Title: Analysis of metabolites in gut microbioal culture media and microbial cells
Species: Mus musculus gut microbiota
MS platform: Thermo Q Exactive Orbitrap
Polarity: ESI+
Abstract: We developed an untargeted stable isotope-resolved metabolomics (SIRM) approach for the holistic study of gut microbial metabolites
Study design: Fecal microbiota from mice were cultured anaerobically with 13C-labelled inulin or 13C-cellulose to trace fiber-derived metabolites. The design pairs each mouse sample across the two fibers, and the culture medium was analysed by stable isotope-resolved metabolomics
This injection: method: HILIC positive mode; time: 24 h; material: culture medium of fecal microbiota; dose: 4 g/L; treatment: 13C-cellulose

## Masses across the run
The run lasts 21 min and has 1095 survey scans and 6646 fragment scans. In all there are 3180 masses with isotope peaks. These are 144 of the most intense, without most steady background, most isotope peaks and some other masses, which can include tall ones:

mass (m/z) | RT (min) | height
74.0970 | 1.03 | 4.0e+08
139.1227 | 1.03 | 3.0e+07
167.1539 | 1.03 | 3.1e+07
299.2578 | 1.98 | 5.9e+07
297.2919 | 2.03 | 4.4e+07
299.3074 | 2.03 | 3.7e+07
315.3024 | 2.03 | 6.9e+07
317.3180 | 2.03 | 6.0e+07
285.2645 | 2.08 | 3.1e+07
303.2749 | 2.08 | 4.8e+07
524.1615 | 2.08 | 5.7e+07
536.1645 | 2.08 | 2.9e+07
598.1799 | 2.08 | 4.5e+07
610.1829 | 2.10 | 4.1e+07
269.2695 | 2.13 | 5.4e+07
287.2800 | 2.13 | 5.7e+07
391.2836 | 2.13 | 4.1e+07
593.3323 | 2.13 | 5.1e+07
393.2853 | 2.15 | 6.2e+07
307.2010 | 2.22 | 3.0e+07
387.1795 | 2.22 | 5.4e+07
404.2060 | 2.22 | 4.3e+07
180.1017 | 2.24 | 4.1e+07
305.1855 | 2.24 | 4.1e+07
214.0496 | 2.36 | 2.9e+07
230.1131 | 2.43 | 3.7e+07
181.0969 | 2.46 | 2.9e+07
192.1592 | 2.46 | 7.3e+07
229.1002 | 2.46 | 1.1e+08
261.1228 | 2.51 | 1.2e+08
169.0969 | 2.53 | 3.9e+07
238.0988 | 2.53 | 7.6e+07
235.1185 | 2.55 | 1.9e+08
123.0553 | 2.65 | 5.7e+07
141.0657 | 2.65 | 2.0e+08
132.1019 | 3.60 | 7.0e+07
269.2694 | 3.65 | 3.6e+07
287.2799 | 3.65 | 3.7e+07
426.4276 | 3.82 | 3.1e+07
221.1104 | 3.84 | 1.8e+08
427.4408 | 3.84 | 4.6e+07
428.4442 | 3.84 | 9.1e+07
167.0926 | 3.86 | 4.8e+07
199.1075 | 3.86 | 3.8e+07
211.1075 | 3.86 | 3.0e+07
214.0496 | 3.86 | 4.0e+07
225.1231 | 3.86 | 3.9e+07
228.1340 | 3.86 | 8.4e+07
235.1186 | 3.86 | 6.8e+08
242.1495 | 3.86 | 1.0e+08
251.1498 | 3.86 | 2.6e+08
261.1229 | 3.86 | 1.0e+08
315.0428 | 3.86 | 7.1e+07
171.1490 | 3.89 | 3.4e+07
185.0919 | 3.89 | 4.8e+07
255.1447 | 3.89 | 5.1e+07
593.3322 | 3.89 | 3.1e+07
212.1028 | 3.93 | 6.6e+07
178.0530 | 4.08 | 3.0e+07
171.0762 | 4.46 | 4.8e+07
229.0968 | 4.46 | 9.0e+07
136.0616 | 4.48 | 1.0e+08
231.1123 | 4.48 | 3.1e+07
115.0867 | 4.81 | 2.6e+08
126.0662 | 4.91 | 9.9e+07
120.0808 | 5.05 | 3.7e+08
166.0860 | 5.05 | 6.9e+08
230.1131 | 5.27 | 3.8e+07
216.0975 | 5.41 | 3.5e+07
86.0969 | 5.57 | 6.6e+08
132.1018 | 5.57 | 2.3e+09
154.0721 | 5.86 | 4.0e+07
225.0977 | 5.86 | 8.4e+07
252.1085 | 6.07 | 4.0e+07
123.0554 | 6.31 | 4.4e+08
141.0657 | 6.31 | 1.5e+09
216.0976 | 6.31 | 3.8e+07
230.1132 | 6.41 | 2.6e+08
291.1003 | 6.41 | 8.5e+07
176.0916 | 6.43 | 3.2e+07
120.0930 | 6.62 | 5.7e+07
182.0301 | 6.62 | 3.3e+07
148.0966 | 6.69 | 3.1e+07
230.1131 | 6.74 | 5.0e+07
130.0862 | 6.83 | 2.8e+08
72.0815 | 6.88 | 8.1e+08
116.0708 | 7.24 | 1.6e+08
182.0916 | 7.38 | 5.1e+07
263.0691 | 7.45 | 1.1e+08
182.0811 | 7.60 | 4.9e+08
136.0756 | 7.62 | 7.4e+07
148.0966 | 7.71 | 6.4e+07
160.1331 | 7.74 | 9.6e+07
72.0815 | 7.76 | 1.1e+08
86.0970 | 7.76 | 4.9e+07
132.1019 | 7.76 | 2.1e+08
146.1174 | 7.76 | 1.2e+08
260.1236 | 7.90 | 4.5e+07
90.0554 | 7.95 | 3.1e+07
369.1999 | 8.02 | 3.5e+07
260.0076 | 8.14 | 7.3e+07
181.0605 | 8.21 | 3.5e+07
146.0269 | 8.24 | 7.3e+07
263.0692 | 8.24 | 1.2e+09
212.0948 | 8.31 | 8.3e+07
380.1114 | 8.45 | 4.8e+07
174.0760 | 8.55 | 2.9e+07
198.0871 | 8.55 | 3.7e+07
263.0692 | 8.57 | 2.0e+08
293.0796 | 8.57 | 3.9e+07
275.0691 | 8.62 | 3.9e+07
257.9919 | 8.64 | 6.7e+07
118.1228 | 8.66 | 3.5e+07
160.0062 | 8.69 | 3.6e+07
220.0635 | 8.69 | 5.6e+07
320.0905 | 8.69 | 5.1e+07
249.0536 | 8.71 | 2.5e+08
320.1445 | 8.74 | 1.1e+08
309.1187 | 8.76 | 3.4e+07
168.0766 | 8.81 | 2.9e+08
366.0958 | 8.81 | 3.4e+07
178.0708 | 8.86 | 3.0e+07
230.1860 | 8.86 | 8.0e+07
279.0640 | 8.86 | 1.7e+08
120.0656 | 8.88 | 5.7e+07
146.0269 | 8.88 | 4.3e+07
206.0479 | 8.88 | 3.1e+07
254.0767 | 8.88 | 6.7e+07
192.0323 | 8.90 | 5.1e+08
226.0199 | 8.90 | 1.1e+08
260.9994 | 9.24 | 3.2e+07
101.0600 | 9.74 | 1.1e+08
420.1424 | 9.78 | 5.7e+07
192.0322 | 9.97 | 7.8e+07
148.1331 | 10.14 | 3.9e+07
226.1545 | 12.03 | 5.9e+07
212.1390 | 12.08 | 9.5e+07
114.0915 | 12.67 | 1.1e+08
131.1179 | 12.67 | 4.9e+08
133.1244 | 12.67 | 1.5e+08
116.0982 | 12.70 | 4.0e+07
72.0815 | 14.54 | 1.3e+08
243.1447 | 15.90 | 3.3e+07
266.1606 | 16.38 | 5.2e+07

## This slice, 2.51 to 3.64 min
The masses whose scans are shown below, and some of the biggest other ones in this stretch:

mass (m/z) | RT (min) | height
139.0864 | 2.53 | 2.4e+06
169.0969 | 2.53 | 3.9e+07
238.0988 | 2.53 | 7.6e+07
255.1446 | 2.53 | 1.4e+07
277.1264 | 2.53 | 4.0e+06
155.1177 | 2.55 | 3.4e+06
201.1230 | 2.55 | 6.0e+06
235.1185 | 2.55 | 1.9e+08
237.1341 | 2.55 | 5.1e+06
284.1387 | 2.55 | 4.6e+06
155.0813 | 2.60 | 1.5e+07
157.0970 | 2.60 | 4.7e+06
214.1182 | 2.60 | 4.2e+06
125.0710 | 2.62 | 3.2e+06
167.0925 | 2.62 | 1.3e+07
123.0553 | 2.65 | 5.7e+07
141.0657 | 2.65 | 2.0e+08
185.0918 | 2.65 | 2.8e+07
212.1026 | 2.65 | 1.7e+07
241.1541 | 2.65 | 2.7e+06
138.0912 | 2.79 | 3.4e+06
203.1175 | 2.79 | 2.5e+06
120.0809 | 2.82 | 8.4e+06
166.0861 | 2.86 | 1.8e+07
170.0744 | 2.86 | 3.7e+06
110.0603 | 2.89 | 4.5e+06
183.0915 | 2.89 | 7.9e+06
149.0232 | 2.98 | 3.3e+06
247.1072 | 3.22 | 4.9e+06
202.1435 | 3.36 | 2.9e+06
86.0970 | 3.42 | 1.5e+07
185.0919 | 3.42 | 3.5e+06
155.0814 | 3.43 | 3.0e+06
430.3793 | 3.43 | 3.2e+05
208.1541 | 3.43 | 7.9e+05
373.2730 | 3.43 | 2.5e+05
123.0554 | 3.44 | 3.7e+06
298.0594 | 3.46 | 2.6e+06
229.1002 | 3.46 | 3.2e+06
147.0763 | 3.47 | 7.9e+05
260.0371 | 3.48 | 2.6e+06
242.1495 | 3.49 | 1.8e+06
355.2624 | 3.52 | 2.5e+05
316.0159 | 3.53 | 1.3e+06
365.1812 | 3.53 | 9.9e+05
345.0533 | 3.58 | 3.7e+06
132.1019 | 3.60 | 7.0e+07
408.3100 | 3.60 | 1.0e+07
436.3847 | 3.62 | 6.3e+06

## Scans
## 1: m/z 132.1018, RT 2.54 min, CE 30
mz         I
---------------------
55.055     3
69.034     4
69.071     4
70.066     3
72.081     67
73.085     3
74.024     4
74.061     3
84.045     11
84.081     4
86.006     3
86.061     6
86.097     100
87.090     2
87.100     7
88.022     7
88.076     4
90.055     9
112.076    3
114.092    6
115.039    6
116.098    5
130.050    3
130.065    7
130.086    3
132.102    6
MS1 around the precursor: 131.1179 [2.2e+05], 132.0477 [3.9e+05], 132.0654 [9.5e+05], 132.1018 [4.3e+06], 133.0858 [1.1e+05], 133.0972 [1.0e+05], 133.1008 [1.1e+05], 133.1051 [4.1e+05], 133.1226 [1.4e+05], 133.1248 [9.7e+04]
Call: C6H14NO2+; most likely C6H13NO2 as [M+H]+. No structure assigned. Confidence 0.95. Class: Carboxylic acids and derivatives.
Peaks: 69.034 C4H5O+; 69.071 C5H9+ loss of CH5NO2; 72.081 C4H10N+ loss of C2H4O2; 84.045 C4H6NO+; 86.061 C4H8NO+ loss of C2H6O; 86.097 C5H12N+ loss of CH2O2; 90.055 C3H8NO2+ loss of C3H6; 114.092 C6H12NO+ loss of H2O; 132.102 C6H14NO2+ (precursor)
Chance of each structure for C6H13NO2 [M+H]+: Leucine, CC(C)CC(N)C(=O)O 0.28; Isoleucine, CCC(C)C(N)C(=O)O 0.10; not listed 0.62

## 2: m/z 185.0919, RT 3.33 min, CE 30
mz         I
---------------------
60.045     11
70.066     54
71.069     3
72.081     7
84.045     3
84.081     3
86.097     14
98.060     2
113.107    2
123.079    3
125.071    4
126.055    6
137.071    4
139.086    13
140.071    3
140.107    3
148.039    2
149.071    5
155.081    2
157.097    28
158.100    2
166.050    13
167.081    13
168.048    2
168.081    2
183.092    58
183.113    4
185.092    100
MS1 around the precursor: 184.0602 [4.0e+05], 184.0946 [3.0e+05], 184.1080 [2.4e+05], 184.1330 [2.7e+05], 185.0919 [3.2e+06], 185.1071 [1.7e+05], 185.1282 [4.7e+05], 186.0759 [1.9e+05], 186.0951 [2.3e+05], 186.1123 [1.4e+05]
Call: C8H13N2O3+; most likely C8H12N2O3 as [M+H]+. No structure assigned. Confidence 0.81.
Peaks: 60.045 C2H6NO+ loss of C6H7NO2; 70.066 C4H8N+ loss of C4H5NO3; 72.081 C4H10N+ loss of C4H3NO3; 84.045 C4H6NO+ loss of C4H7NO2; 84.081 C5H10N+ loss of C3H3NO3; 86.097 C5H12N+ loss of C3HNO3; 125.071 C6H9N2O+ loss of C2H4O2; 126.055 C6H8NO2+ loss of C2H5NO; 137.071 C7H9N2O+ loss of CH4O2; 139.086 C7H11N2O+ loss of CH2O2; 140.071 C7H10NO2+ loss of CH3NO; 149.071 C8H9N2O+ loss of 2 H2O; 157.097 C7H13N2O2+ loss of CO; 167.081 C8H11N2O2+ loss of H2O; 185.092 C8H13N2O3+ (precursor)
Chance of each structure for C8H12N2O3 [M+H]+: O=C1NC(CO)C(=O)N2CCCC12 0.32; O=C1C(CO)NC(=O)N2CCCC12 0.07; not listed 0.61

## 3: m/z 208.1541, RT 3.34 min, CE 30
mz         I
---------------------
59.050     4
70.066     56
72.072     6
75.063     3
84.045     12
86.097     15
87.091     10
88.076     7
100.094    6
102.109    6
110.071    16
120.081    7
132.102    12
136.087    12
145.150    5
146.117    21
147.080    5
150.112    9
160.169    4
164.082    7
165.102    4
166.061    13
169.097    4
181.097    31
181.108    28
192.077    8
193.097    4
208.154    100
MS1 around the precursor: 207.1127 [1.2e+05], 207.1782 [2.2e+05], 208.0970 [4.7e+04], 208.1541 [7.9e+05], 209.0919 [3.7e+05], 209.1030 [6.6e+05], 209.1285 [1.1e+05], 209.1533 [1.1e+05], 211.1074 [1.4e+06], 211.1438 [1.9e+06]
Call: Best ion formula, uncertain: C9H22NO4+.

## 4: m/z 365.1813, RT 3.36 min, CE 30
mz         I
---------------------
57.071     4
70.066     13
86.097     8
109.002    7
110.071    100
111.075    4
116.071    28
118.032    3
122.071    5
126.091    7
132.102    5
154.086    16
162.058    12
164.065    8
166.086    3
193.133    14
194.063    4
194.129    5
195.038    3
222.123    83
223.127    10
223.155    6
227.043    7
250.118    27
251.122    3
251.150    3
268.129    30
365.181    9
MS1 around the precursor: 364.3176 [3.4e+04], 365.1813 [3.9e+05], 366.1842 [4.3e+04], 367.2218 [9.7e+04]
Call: C17H25N4O5+; most likely C17H24N4O5 as [M+H]+. No structure assigned. Confidence 0.91. Class: Carboxylic acids and derivatives.
Peaks: 70.066 C4H8N+; 86.097 C5H12N+; 110.071 C5H8N3+; 116.071 C5H10NO2+; 122.071 C6H8N3+; 126.091 C7H12NO+; 132.102 C6H14NO2+; 154.086 C8H12NO2+; 193.133 C11H17N2O+ loss of C6H8N2O4; 194.129 C10H16N3O+ loss of C7H9NO4; 222.123 C11H16N3O2+ loss of C6H9NO3; 250.118 C12H16N3O3+ loss of C5H9NO2; 268.129 C12H18N3O4+ loss of C5H7NO; 365.181 C17H25N4O5+ (precursor)

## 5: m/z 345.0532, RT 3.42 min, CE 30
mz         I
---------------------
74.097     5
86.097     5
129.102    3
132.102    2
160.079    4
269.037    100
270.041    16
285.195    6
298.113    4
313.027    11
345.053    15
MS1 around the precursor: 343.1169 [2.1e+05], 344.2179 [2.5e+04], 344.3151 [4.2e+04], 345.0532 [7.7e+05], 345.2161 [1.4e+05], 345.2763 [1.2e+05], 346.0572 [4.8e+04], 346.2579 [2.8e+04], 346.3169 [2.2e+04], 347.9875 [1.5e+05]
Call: Mass differences fit CH4O to 313.027. Fragments with one fitting formula: 86.097 C5H12N+, 74.097 C4H12N+.

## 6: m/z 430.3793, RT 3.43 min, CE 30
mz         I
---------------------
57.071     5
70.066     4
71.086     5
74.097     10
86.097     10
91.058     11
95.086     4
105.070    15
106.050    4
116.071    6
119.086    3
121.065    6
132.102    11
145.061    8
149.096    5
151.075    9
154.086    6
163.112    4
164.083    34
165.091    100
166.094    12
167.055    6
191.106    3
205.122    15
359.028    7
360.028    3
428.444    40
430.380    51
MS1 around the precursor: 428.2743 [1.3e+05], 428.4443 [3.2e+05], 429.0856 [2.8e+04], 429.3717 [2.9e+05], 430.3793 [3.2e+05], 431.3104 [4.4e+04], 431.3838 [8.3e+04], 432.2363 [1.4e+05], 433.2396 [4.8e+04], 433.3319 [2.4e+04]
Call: Fragments with one fitting formula: 145.061 C5H9N2O3+, 116.071 C5H10NO2+, 105.070 C8H9+, 86.097 C5H12N+, 74.097 C4H12N+, 57.071 C4H9+.

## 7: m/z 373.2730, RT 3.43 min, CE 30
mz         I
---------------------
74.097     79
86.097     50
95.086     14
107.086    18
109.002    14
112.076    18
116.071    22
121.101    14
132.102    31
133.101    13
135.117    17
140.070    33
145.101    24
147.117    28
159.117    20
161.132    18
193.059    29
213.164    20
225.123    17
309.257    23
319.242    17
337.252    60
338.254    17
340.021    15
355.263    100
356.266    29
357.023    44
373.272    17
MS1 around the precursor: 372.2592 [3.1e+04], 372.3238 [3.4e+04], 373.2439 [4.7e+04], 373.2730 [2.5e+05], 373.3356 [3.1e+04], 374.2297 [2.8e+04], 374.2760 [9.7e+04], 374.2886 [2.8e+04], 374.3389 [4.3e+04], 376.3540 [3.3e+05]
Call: Mass differences fit H2O to 355.263, 2 H2O to 337.252, 3 H2O to 319.242, CH2O2 + H2O to 309.257. Fragments with one fitting formula: 161.132 C12H17+, 159.117 C12H15+, 147.117 C11H15+, 145.101 C11H13+, 135.117 C10H15+, 133.101 C10H13+, 121.101 C9H13+, 116.071 C5H10NO2+, 107.086 C8H11+, 95.086 C7H11+, 86.097 C5H12N+, 74.097 C4H12N+.

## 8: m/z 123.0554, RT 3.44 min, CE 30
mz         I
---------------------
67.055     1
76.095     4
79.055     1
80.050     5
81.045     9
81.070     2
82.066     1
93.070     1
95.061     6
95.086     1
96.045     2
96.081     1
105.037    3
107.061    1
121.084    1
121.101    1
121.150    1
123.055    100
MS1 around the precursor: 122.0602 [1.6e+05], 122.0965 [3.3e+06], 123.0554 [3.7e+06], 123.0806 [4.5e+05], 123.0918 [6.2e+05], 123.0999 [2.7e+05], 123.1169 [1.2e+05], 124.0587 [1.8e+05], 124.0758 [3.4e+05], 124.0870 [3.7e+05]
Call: C6H7N2O+; most likely C6H6N2O as [M+H]+. No structure assigned. Confidence 0.94.
Peaks: 67.055 C5H7+ loss of CN2O; 80.050 C5H6N+ loss of HNCO; 81.045 C4H5N2+ loss of C2H2O; 95.061 C5H7N2+ loss of CO; 96.045 C5H6NO+ loss of HCN; 123.055 C6H7N2O+ (precursor)

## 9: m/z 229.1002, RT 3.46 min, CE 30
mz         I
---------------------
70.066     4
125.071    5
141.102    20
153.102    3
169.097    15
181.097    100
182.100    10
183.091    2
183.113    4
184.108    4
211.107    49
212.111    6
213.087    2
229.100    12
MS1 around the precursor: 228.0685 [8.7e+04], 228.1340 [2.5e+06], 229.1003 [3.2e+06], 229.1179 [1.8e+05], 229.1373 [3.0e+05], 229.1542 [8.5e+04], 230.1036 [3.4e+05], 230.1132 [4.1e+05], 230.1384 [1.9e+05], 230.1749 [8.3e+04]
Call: C10H17N2O2S+; most likely C10H16N2O2S as [M+H]+. No structure assigned. Confidence 0.99. Class: Carboxylic acids and derivatives.
Peaks: 70.066 C4H8N+ loss of C6H9NO2S; 125.071 C6H9N2O+ loss of C4H8OS; 141.102 C7H13N2O+ loss of C3H4OS; 169.097 C8H13N2O2+ loss of C2H4S; 181.097 C9H13N2O2+ loss of CH4S; 229.100 C10H17N2O2S+ (precursor)
Chance of each structure for C10H16N2O2S [M+H]+: cyclo(methionylpropyl), CSCCC1NC(=O)C2CCCN2C1=O 0.31; not listed 0.69

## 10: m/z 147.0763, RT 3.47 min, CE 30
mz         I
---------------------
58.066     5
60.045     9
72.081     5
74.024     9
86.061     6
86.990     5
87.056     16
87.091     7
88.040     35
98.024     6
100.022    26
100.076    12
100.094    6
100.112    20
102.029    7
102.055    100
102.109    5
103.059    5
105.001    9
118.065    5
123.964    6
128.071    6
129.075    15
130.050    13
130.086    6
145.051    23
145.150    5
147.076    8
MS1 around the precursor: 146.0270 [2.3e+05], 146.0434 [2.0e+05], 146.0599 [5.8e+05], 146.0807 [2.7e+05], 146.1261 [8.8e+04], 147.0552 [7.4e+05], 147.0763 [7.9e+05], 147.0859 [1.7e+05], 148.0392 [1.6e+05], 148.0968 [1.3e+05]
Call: C5H11N2O3+; most likely C5H10N2O3 as [M+H]+. No structure assigned. Confidence 0.96.
Peaks: 58.066 C3H8N+ loss of C2H3NO3; 60.045 C2H6NO+ loss of C3H5NO2; 72.081 C4H10N+ loss of CHNO3; 74.024 C2H4NO2+ loss of C3H7NO; 86.061 C4H8NO+ loss of CH3NO2; 87.056 C3H7N2O+ loss of C2H4O2; 88.040 C3H6NO2+ loss of C2H5NO; 98.024 C4H4NO2+; 102.055 C4H8NO2+ loss of CH3NO; 130.050 C5H8NO3+ loss of NH3; 147.076 C5H11N2O3+ (precursor)
Chance of each structure for C5H10N2O3 [M+H]+: Asparagine methyl ester, COC(=O)C(N)CC(N)=O 0.12; not listed 0.88

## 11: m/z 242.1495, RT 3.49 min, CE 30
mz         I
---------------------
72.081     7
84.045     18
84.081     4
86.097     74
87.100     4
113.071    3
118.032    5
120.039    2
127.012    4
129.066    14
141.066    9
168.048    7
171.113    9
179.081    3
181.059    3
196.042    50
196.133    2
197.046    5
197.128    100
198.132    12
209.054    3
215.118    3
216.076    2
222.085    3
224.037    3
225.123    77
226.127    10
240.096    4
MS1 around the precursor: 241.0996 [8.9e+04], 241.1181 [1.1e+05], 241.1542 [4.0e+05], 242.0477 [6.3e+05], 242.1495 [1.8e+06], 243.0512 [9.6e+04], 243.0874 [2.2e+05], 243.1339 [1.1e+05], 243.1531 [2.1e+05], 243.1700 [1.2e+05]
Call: C11H20N3O3+; most likely C11H19N3O3 as [M+H]+. No structure assigned. Confidence 0.86. Class: Carboxylic acids and derivatives.
Peaks: 72.081 C4H10N+ loss of C7H10N2O3; 84.045 C4H6NO+ loss of C7H14N2O2; 84.081 C5H10N+ loss of C6H10N2O3; 86.097 C5H12N+ loss of C6H8N2O3; 129.066 C5H9N2O2+ loss of C6H11NO; 141.066 C6H9N2O2+ loss of C5H11NO; 171.113 C8H15N2O2+ loss of C3H5NO; 197.128 C10H17N2O2+ loss of CH3NO; 225.123 C11H17N2O3+ loss of NH3
Chance of each structure for C11H19N3O3 [M+H]+: CC(C)CC1NC(=O)C(CCC(N)=O)NC1=O 0.26; not listed 0.74

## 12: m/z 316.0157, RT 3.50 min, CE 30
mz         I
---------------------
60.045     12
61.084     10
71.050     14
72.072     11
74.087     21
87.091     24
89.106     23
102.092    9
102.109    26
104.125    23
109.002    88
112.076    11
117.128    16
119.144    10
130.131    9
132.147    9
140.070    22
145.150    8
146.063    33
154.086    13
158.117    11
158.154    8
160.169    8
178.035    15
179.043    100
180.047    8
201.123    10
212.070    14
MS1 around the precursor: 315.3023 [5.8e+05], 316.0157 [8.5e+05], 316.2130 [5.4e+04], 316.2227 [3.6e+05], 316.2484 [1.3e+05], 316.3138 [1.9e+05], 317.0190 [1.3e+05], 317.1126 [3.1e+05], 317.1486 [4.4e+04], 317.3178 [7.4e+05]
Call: Fragments with one fitting formula: 102.092 C5H12NO+, 71.050 C4H7O+, 60.045 C2H6NO+. The spectrum may be mixed.

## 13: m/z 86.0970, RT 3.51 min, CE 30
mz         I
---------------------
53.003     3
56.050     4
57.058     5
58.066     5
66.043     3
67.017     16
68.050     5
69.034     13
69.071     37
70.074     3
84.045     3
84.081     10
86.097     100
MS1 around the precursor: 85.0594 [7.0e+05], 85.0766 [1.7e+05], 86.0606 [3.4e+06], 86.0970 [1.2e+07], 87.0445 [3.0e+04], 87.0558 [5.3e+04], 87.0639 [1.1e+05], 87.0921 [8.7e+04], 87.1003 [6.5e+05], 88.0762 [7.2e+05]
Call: Best ion formula, uncertain: C5H12N+. Confidence 0.80.
Peaks: 56.050 C3H6N+ loss of C2H6; 58.066 C3H8N+ loss of C2H4; 69.071 C5H9+ loss of NH3; 86.097 C5H12N+ (precursor)
Chance of each structure for C5H11N [M+H]+: Piperidine, C1CCNCC1 0.20; N-methylbutan-1-imine, CCCC=NC 0.06; Cyclopentylamine, NC1CCCC1 0.05; not listed 0.69

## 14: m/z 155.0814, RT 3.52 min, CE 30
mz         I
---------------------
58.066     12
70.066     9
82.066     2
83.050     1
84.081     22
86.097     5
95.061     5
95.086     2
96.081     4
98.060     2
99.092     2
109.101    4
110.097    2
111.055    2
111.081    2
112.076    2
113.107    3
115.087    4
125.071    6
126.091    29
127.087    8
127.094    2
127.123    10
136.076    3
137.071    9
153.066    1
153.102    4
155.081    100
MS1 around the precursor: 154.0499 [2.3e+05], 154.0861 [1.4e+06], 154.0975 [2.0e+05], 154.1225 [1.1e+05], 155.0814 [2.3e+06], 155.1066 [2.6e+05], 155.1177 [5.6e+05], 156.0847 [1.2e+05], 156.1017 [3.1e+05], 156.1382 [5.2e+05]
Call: C7H11N2O2+; most likely C7H10N2O2 as [M+H]+. No structure assigned. Confidence 0.77.
Peaks: 58.066 C3H8N+ loss of C4H3NO2; 70.066 C4H8N+ loss of C3H3NO2; 82.066 C5H8N+ loss of C2H3NO2; 83.050 C5H7O+ loss of C2H4N2O; 84.081 C5H10N+ loss of C2HNO2; 95.061 C5H7N2+ loss of C2H4O2; 96.081 C6H10N+ loss of CHNO2; 98.060 C5H8NO+ loss of C2H3NO; 99.092 C5H11N2+ loss of C2O2; 111.055 C5H7N2O+ loss of C2H4O; 112.076 C6H10NO+ loss of HNCO; 125.071 C6H9N2O+ loss of CH2O; 127.087 C6H11N2O+ loss of CO; 137.071 C7H9N2O+ loss of H2O; 155.081 C7H11N2O2+ (precursor)

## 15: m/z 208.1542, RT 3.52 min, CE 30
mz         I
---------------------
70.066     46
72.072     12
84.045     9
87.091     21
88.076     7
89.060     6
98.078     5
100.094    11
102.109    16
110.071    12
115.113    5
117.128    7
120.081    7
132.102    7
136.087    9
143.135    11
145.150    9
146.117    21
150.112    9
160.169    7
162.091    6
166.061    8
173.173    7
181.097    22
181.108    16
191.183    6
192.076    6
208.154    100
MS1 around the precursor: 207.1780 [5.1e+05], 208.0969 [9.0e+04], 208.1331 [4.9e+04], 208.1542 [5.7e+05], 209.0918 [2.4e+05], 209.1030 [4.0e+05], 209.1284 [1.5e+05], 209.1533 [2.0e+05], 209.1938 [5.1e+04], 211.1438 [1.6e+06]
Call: Best ion formula, uncertain: C9H22NO4+.

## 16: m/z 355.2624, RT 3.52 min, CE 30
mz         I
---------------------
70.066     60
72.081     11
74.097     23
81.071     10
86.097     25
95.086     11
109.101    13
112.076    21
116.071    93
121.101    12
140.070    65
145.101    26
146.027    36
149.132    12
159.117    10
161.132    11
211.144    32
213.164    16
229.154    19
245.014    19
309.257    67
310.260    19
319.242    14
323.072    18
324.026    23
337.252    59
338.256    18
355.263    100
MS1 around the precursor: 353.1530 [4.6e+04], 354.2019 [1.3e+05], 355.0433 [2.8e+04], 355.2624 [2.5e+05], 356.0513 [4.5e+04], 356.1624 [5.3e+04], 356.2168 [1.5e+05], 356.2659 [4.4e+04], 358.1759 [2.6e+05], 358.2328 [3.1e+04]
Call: Mass differences fit H2O to 337.252, 2 H2O to 319.242, CH2O2 to 309.257. Fragments with one fitting formula: 161.132 C12H17+, 159.117 C12H15+, 149.132 C11H17+, 145.101 C11H13+, 121.101 C9H13+, 116.071 C5H10NO2+, 109.101 C8H13+, 95.086 C7H11+, 86.097 C5H12N+, 81.071 C6H9+, 74.097 C4H12N+, 72.081 C4H10N+, 70.066 C4H8N+.

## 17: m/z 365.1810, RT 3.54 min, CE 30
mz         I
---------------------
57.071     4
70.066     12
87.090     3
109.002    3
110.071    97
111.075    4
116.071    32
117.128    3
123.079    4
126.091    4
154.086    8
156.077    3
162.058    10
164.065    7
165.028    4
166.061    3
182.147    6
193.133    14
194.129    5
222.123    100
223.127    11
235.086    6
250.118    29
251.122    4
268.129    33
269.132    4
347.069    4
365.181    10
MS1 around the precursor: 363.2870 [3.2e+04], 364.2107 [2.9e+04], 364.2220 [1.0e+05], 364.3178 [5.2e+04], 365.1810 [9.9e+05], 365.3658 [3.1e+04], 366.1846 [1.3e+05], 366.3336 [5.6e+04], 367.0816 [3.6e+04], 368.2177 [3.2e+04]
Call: C17H25N4O5+; most likely C17H24N4O5 as [M+H]+. No structure assigned. Confidence 0.91.
Peaks: 70.066 C4H8N+; 110.071 C5H8N3+; 116.071 C5H10NO2+; 154.086 C8H12NO2+; 193.133 C11H17N2O+ loss of C6H8N2O4; 194.129 C10H16N3O+ loss of C7H9NO4; 222.123 C11H16N3O2+ loss of C6H9NO3; 235.086 C15H11N2O+; 250.118 C12H16N3O3+ loss of C5H9NO2; 268.129 C12H18N3O4+ loss of C5H7NO; 365.181 C17H25N4O5+ (precursor)

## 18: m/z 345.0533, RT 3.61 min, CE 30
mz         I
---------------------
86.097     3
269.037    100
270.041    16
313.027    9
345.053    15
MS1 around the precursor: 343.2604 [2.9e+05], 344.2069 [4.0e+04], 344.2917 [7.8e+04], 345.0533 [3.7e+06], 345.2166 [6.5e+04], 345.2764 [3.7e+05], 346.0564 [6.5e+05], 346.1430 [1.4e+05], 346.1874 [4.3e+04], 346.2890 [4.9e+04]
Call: Formula C16H12N2O5S ([M+H]+), rings plus double bonds: 12. No structure assigned.
Peaks: 269.037 C14H9N2O2S+ loss of C2H4O3; 313.027 C15H9N2O4S+ loss of CH4O; 345.053 C16H13N2O5S+ (precursor)

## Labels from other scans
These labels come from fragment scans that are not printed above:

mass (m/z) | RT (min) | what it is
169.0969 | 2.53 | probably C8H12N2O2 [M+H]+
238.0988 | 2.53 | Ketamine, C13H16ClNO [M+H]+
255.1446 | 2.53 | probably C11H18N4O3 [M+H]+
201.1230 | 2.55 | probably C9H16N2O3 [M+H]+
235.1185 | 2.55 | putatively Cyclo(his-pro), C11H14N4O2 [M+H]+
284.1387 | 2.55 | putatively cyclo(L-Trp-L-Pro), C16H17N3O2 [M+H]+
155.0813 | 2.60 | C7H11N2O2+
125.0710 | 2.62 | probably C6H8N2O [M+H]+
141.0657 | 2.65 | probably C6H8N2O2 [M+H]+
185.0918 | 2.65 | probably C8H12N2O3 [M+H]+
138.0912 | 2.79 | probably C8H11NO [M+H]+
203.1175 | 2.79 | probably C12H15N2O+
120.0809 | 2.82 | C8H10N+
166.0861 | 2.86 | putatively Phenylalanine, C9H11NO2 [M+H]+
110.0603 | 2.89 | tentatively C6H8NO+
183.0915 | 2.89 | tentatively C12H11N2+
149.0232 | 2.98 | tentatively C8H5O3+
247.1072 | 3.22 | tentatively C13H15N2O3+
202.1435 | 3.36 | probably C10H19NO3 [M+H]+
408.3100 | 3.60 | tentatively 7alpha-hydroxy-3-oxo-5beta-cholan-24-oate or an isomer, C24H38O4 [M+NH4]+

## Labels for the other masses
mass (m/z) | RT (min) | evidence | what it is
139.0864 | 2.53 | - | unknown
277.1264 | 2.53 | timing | probably [M+Na]+ of the molecule that gives 255.1446 (C11H18N4O3)
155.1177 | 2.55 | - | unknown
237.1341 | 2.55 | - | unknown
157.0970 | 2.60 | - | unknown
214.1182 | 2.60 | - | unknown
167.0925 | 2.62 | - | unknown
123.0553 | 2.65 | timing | probably [M+H-H2O]+ of the molecule that gives 141.0657 (C6H8N2O2)
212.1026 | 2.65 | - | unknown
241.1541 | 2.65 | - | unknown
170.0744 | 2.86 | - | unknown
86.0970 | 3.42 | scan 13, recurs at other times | tentatively C5H12N+ (perhaps background, or a peak's tail)
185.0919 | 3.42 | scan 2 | probably C8H12N2O3 [M+H]+
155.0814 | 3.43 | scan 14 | probably C7H10N2O2 [M+H]+
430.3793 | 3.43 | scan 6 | unknown
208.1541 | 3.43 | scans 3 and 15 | tentatively C9H22NO4+
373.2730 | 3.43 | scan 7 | unknown
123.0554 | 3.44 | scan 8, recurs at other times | probably C6H6N2O [M+H]+ (perhaps background, or a peak's tail)
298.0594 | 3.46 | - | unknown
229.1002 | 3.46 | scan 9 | probably C10H16N2O2S [M+H]+
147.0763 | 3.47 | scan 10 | probably C5H10N2O3 [M+H]+
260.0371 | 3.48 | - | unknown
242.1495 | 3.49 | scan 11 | probably C11H19N3O3 [M+H]+
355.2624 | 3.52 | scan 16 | unknown
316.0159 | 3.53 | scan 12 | unknown
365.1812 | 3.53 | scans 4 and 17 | probably C17H24N4O5 [M+H]+
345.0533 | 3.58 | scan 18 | probably C16H12N2O5S [M+H]+
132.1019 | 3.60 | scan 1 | probably C6H13NO2 [M+H]+
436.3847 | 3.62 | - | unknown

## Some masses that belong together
- At 2.53 min, 2 masses probably come from one molecule, C11H18N4O3: 255.1446 [M+H]+ and 277.1264 [M+Na]+.
- At 2.65 min, 2 masses probably come from one molecule, C6H8N2O2: 141.0657 [M+H]+ and 123.0553 [M+H-H2O]+.